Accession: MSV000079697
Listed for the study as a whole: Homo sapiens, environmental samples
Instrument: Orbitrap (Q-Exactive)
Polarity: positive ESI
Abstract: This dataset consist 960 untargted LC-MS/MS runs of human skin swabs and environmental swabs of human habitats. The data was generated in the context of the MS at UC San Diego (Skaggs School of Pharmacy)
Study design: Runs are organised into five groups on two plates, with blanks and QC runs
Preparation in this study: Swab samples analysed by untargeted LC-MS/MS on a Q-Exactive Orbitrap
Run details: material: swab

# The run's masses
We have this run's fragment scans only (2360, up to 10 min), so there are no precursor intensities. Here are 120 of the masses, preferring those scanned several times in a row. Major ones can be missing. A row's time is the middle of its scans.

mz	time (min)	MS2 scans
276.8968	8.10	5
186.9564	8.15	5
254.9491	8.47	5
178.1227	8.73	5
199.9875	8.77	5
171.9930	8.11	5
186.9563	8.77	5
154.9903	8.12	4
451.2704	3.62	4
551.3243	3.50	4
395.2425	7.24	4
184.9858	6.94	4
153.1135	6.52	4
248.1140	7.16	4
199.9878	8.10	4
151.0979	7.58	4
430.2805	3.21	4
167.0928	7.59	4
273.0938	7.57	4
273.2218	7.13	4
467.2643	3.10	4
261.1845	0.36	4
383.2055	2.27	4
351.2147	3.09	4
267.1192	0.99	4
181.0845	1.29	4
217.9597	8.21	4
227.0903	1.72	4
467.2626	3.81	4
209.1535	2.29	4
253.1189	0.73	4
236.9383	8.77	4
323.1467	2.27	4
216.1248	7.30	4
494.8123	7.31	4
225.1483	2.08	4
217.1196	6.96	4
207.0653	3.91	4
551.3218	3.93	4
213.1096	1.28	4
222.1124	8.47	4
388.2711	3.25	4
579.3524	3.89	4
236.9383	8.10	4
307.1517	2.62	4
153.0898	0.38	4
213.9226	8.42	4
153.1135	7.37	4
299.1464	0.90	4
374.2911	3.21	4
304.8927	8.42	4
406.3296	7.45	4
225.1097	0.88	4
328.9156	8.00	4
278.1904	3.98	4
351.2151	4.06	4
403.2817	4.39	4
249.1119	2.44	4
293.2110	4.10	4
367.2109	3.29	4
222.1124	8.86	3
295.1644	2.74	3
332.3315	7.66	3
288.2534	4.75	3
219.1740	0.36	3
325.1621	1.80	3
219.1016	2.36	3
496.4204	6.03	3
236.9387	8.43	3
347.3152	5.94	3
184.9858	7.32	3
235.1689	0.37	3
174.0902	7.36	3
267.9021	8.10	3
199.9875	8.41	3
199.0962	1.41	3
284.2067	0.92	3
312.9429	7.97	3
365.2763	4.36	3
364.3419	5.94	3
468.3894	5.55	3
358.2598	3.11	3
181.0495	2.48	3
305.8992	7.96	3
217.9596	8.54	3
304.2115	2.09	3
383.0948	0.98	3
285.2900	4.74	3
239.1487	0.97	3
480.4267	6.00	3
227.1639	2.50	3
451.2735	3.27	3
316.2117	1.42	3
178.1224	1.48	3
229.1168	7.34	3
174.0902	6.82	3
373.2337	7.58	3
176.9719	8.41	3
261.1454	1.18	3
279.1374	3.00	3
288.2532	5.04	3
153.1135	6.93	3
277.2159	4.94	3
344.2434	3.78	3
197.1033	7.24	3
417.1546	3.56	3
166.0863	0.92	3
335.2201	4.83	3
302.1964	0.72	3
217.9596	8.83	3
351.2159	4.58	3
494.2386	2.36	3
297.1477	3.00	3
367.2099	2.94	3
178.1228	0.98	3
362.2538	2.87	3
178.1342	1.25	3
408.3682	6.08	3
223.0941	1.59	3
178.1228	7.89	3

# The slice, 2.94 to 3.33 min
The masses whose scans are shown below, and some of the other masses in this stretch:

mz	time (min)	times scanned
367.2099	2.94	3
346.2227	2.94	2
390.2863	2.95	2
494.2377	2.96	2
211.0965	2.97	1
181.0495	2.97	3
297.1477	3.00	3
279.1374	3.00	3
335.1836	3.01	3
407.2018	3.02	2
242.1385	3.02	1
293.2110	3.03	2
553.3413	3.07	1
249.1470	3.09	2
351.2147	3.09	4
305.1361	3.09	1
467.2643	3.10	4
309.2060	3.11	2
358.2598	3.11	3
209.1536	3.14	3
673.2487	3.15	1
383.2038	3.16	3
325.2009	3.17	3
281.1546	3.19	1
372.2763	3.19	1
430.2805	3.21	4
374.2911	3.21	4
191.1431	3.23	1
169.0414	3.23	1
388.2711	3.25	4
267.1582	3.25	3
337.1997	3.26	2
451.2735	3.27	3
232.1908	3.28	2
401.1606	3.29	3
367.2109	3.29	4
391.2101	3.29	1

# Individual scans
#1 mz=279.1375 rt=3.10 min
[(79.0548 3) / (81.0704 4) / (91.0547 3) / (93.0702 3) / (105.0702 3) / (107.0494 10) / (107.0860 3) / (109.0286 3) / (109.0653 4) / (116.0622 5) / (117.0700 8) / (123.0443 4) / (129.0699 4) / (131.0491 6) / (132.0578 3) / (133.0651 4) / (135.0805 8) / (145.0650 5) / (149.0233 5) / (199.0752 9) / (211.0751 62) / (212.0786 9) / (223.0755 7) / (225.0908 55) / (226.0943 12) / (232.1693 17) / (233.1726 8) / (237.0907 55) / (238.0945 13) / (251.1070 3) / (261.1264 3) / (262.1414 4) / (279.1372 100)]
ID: Tentatively Oc1ccc2cc1Oc1ccc(cc1)CCC=CC=CC2 or a related isomer (C19H18O2, [M+H]+).
Annotated peaks: 279.1372 C19H19O2+ precursor | 251.1070 C17H15O2+ (C2H4 lost) | 237.0907 C16H13O2+ (C3H6 lost) | 225.0908 C15H13O2+ (C4H6 lost) | 223.0755 C15H11O2+ (C4H8 lost) | 211.0751 C14H11O2+ (C5H8 lost) | 199.0752 C13H11O2+ (C6H8 lost) | 145.0650 C10H9O+ | 135.0805 C9H11O+ | 133.0651 C9H9O+ | 131.0491 C9H7O+ | 129.0699 C10H9+ | 123.0443 C7H7O2+ | 117.0700 C9H9+ | 109.0653 C7H9O+ | 109.0286 C6H5O2+ | 107.0860 C8H11+ | 107.0494 C7H7O+ | 105.0702 C8H9+ | 93.0702 C7H9+ | 91.0547 C7H7+ | 81.0704 C6H9+ | 79.0548 C6H7+
Candidates for C19H18O2 [M+H]+, with the chance of each: Oc1ccc2cc1Oc1ccc(cc1)CCC=CC=CC2: 0.41 | Oc1ccc2cc1-c1cc(ccc1O)CCC=CC=CC2: 0.03 | something else: 0.56

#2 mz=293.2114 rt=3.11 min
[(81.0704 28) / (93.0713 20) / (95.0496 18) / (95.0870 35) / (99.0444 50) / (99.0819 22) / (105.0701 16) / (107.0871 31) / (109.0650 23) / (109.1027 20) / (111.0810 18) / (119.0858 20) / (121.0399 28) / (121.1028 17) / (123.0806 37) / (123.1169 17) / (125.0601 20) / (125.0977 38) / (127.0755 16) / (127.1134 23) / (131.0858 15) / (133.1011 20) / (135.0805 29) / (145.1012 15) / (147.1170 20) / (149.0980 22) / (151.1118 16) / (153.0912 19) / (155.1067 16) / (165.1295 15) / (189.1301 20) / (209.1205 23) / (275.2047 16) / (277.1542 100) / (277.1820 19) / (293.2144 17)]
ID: Ion formula C18H29O3+; adduct and structure open. A better scan would help confirm this.

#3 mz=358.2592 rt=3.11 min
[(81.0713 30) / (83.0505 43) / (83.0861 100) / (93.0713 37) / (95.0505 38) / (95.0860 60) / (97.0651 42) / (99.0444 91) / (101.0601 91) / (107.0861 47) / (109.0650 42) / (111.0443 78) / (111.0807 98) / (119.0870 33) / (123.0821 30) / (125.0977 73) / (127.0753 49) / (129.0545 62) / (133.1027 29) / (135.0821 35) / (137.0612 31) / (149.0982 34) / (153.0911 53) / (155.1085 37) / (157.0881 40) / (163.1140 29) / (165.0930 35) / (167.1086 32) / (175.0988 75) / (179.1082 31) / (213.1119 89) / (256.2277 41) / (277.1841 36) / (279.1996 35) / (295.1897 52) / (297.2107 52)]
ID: Best ion formula, uncertain: C19H36NO5+. A better scan would help confirm this.
Annotated peaks: 295.1897 C17H27O4+ | 256.2277 C15H30NO2+ | 213.1119 C11H17O4+ | 175.0988 C11H13NO+• | 157.0881 C11H11N+• | 153.0911 C9H13O2+ | 129.0545 C6H9O3+ | 127.0753 C7H11O2+ | 111.0807 C7H11O+ | 111.0443 C6H7O2+ | 109.0650 C7H9O+ | 107.0861 C8H11+ | 101.0601 C5H9O2+ | 99.0444 C5H7O2+ | 97.0651 C6H9O+ | 95.0860 C7H11+ | 83.0861 C6H11+

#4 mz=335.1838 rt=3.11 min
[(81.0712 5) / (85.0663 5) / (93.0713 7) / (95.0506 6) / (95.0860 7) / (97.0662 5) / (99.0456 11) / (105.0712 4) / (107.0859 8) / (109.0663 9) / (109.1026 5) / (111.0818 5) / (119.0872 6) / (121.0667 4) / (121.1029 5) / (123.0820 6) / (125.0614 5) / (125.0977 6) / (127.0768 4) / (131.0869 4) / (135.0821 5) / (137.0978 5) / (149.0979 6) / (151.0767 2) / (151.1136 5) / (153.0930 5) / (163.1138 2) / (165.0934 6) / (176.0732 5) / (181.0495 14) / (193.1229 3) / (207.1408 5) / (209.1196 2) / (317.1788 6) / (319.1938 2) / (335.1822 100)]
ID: Best ion formula, uncertain: C17H28NaO5+. A better scan would help confirm this.

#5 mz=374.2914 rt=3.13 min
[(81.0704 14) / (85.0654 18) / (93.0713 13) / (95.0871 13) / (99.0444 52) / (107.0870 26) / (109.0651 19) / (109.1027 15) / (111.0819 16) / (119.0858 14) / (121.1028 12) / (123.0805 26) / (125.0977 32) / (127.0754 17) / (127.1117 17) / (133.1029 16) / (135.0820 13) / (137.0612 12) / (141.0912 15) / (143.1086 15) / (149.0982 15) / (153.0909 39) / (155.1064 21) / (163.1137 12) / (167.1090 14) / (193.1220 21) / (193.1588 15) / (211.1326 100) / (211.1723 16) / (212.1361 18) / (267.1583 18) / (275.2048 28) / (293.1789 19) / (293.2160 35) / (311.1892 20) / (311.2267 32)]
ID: Small ions: 141.0912 C8H13O2+, 127.1117 C8H15O+, 127.0754 C7H11O2+, 123.0805 C8H11O+, 119.0858 C9H11+, 109.0651 C7H9O+, 99.0444 C5H7O2+, 85.0654 C5H9O+, 81.0704 C6H9+. No confident formula. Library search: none.

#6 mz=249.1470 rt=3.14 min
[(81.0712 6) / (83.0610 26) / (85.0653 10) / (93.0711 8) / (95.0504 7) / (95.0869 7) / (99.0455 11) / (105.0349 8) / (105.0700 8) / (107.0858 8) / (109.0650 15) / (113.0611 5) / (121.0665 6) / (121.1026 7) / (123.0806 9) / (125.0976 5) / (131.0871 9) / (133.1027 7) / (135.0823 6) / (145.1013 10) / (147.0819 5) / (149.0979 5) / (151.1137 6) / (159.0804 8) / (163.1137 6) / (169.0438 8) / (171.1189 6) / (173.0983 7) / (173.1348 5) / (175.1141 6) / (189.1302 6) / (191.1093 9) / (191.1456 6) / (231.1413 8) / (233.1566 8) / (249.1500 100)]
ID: Small ions: 145.1013 C11H13+, 123.0806 C8H11O+, 109.0650 C7H9O+, 107.0858 C8H11+, 105.0700 C8H9+, 85.0653 C5H9O+, 83.0610 C4H7N2+. No confident formula. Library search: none.

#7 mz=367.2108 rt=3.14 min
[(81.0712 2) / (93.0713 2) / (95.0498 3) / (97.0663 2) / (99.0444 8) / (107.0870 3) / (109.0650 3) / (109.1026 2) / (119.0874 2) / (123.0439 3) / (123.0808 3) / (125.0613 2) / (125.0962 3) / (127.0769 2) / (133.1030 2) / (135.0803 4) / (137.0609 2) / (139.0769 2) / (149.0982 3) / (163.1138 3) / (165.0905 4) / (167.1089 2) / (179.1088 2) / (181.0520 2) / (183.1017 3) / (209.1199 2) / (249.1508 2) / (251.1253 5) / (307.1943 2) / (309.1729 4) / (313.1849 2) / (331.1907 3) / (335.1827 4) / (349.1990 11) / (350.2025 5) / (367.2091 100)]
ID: Best ion formula, uncertain: C18H32NaO6+.

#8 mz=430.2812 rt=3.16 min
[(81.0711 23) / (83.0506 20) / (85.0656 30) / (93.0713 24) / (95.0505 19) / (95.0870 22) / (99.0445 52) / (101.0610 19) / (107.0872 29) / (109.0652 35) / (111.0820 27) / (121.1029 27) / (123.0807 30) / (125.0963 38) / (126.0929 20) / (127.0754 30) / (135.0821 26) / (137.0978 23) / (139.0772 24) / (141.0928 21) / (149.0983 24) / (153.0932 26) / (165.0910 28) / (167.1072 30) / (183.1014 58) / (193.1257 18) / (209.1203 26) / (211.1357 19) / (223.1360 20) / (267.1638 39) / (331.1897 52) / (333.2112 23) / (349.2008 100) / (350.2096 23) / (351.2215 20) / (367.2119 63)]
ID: Small ions: 167.1072 C10H15O2+, 127.0754 C7H11O2+, 125.0963 C8H13O+, 123.0807 C8H11O+, 109.0652 C7H9O+, 99.0445 C5H7O2+, 85.0656 C5H9O+. Tentative formulas, best first: C22H40NO7+ 0.12. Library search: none.

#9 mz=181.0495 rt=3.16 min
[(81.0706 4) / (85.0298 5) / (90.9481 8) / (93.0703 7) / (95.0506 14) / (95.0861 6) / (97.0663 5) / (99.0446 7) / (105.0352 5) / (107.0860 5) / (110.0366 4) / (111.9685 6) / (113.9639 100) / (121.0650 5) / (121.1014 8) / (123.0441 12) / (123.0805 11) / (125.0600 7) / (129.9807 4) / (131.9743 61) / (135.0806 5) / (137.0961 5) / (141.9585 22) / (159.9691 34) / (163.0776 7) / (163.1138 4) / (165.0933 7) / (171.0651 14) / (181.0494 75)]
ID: Ion formula C9H9O4+; adduct and structure open. Some main peaks are unassigned, so the spectrum may be mixed.

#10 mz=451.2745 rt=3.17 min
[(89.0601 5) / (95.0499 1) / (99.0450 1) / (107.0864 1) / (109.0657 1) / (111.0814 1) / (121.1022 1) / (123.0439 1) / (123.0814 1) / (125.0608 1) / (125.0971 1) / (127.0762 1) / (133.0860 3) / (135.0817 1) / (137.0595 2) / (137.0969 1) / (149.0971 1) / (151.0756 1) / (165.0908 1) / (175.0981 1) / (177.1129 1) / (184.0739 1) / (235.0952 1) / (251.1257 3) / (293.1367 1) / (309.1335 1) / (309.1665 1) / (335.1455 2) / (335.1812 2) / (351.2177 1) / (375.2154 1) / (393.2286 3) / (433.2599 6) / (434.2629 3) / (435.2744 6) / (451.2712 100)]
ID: Small ions: 137.0969 C9H13O+, 133.0860 C6H13O3+, 127.0762 C7H11O2+, 109.0657 C7H9O+, 107.0864 C8H11+, 95.0499 C6H7O+, 89.0601 C4H9O2+. Commonly read as 133.0860 (polyethylene glycol unit), 89.0601 (polyethylene glycol unit), though other structures fit. No confident formula. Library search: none.

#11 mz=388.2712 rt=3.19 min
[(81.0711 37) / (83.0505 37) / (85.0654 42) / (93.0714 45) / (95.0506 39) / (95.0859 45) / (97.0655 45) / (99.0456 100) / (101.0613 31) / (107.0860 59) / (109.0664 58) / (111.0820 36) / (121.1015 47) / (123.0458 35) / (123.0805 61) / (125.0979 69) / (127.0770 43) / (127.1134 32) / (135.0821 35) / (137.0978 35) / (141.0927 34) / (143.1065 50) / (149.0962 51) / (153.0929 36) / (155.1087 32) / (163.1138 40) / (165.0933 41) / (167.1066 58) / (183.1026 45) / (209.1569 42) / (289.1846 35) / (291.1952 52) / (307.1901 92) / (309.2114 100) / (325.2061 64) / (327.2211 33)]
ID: Small ions: 149.0962 C10H13O+, 123.0805 C8H11O+, 121.1015 C9H13+, 107.0860 C8H11+, 97.0655 C6H9O+, 95.0859 C7H11+, 85.0654 C5H9O+. No confident formula. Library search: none.

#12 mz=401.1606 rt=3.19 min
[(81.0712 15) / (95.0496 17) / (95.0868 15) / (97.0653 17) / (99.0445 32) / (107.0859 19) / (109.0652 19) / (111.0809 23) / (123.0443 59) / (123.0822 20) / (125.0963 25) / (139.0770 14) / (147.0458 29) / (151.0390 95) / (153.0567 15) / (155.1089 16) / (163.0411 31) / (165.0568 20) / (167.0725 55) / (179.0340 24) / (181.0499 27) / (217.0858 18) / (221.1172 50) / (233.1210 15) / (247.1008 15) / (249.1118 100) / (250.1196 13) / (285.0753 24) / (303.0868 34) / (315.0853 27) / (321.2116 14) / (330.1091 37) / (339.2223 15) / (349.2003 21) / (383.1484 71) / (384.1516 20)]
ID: Best ion formula, uncertain: C22H25O7+. A better scan would help confirm this.
Annotated peaks: 383.1484 C22H23O6+ (H2O lost) | 330.1091 C18H18O6+• | 303.0868 C16H15O6+ (C6H10O lost) | 285.0753 C16H13O5+ | 250.1196 C14H18O4+• | 249.1118 C14H17O4+ | 221.1172 C13H17O3+ | 217.0858 C13H13O3+ | 181.0499 C9H9O4+ | 179.0340 C9H7O4+ | 151.0390 C8H7O3+ | 125.0963 C8H13O+ | 123.0443 C7H7O2+ | 111.0809 C7H11O+ | 109.0652 C7H9O+ | 107.0859 C8H11+ | 99.0445 C5H7O2+ | 97.0653 C6H9O+ | 95.0496 C6H7O+

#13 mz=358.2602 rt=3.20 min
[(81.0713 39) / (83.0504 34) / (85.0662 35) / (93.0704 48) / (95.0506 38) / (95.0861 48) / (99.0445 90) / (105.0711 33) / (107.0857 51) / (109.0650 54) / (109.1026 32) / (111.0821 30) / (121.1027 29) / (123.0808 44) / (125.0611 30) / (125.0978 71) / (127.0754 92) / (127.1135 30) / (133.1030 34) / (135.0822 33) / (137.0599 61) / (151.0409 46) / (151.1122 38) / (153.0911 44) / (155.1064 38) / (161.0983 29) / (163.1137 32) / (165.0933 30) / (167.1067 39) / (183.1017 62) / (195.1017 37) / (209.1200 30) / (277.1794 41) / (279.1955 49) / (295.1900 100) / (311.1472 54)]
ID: Best ion formula, uncertain: C19H36NO5+. A better scan would help confirm this.

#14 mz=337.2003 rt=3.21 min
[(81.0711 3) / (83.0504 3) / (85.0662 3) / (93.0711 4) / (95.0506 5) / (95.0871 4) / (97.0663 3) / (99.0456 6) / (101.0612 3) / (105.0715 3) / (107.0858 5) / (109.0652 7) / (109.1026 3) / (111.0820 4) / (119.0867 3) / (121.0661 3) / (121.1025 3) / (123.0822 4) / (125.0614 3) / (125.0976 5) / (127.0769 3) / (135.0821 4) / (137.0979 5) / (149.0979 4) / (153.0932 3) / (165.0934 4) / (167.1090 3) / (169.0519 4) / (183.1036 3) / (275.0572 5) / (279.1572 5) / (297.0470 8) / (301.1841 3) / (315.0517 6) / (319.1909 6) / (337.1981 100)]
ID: Losses from the precursor: H2O to 319.1909. Small ions: 109.0652 C7H9O+, 107.0858 C8H11+. No confident formula. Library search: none.

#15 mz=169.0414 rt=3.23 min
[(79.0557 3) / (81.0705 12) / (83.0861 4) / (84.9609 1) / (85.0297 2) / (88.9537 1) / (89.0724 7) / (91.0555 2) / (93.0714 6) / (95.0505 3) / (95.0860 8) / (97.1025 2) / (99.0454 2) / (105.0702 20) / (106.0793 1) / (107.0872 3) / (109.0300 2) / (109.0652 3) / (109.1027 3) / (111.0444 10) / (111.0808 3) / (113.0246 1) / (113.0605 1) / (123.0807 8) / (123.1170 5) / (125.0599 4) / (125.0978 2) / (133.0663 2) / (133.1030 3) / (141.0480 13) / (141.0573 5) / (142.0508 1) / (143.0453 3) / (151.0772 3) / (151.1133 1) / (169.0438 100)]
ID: Small ions: 109.0652 C7H9O+, 105.0702 C8H9+, 81.0705 C6H9+. No confident formula. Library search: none.

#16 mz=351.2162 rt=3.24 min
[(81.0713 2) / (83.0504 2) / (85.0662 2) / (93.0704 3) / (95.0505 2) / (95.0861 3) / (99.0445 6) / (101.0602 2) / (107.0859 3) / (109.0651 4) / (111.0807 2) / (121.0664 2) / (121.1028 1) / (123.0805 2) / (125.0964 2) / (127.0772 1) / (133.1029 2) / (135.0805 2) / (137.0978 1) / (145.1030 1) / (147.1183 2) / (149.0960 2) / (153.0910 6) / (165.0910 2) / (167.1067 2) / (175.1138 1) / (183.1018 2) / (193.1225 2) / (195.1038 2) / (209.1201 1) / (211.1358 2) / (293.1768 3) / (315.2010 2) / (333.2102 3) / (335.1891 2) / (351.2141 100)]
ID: Tentative formulas, best first: C20H31O5+ 0.65. Under C20H31O5+: assigned ions: 193.1225 C12H17O2+, 183.1018 C10H15O3+, 167.1067 C10H15O2+, 165.0910 C10H13O2+, 153.0910 C9H13O2+, 149.0960 C10H13O+, 135.0805 C9H11O+, 125.0964 C8H13O+, 123.0805 C8H11O+, 111.0807 C7H11O+, 109.0651 C7H9O+, 107.0859 C8H11+, 101.0602 C5H9O2+, 99.0445 C5H7O2+, 95.0861 C7H11+, 93.0704 C7H9+. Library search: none. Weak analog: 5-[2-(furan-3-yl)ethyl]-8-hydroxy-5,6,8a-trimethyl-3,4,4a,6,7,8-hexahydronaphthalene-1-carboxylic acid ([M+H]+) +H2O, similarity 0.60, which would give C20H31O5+.

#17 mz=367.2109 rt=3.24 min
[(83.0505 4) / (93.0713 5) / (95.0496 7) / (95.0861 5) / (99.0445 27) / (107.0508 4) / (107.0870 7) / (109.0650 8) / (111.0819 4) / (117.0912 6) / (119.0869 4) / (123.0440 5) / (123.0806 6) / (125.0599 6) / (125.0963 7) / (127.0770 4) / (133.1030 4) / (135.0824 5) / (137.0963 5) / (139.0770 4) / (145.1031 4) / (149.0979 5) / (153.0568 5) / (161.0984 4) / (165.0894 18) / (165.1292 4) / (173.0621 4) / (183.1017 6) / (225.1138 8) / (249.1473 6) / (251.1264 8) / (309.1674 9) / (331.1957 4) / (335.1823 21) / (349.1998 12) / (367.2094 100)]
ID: Small ions: 137.0963 C9H13O+, 125.0963 C8H13O+, 125.0599 C7H9O2+, 123.0806 C8H11O+, 123.0440 C7H7O2+, 117.0912 C6H13O2+, 109.0650 C7H9O+, 99.0445 C5H7O2+, 95.0861 C7H11+, 95.0496 C6H7O+. No confident formula. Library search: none.

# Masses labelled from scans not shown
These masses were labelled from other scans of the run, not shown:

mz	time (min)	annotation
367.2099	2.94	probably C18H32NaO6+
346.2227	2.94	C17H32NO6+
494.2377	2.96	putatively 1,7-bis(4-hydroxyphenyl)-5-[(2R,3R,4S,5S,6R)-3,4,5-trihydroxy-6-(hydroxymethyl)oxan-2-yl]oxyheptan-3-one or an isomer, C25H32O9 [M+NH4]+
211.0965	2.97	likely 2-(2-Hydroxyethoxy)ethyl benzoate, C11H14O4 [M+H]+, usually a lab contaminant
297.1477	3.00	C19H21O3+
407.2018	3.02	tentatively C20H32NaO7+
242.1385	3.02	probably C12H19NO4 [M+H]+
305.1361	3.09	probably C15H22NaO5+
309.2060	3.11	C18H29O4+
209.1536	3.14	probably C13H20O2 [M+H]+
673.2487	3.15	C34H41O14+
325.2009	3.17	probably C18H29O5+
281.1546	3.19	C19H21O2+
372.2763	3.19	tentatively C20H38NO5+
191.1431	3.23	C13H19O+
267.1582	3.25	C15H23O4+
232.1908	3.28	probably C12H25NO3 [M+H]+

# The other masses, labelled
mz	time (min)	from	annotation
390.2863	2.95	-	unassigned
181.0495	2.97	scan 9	probably C9H9O4+ (the spectrum may be mixed)
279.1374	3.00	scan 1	tentatively Oc1ccc2cc1Oc1ccc(cc1)CCC=CC=CC2 or an isomer, C19H18O2 [M+H]+
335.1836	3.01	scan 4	tentatively C17H28NaO5+
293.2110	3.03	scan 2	probably C18H29O3+
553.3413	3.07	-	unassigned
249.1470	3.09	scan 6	unassigned
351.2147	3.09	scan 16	unassigned
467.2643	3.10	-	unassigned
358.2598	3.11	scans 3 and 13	tentatively C19H36NO5+
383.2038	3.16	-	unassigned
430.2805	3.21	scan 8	unassigned
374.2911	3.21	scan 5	unassigned
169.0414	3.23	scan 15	unassigned
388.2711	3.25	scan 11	unassigned
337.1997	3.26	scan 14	unassigned
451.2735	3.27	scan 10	unassigned
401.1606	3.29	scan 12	tentatively C22H25O7+
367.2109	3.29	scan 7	tentatively C18H32NaO6+
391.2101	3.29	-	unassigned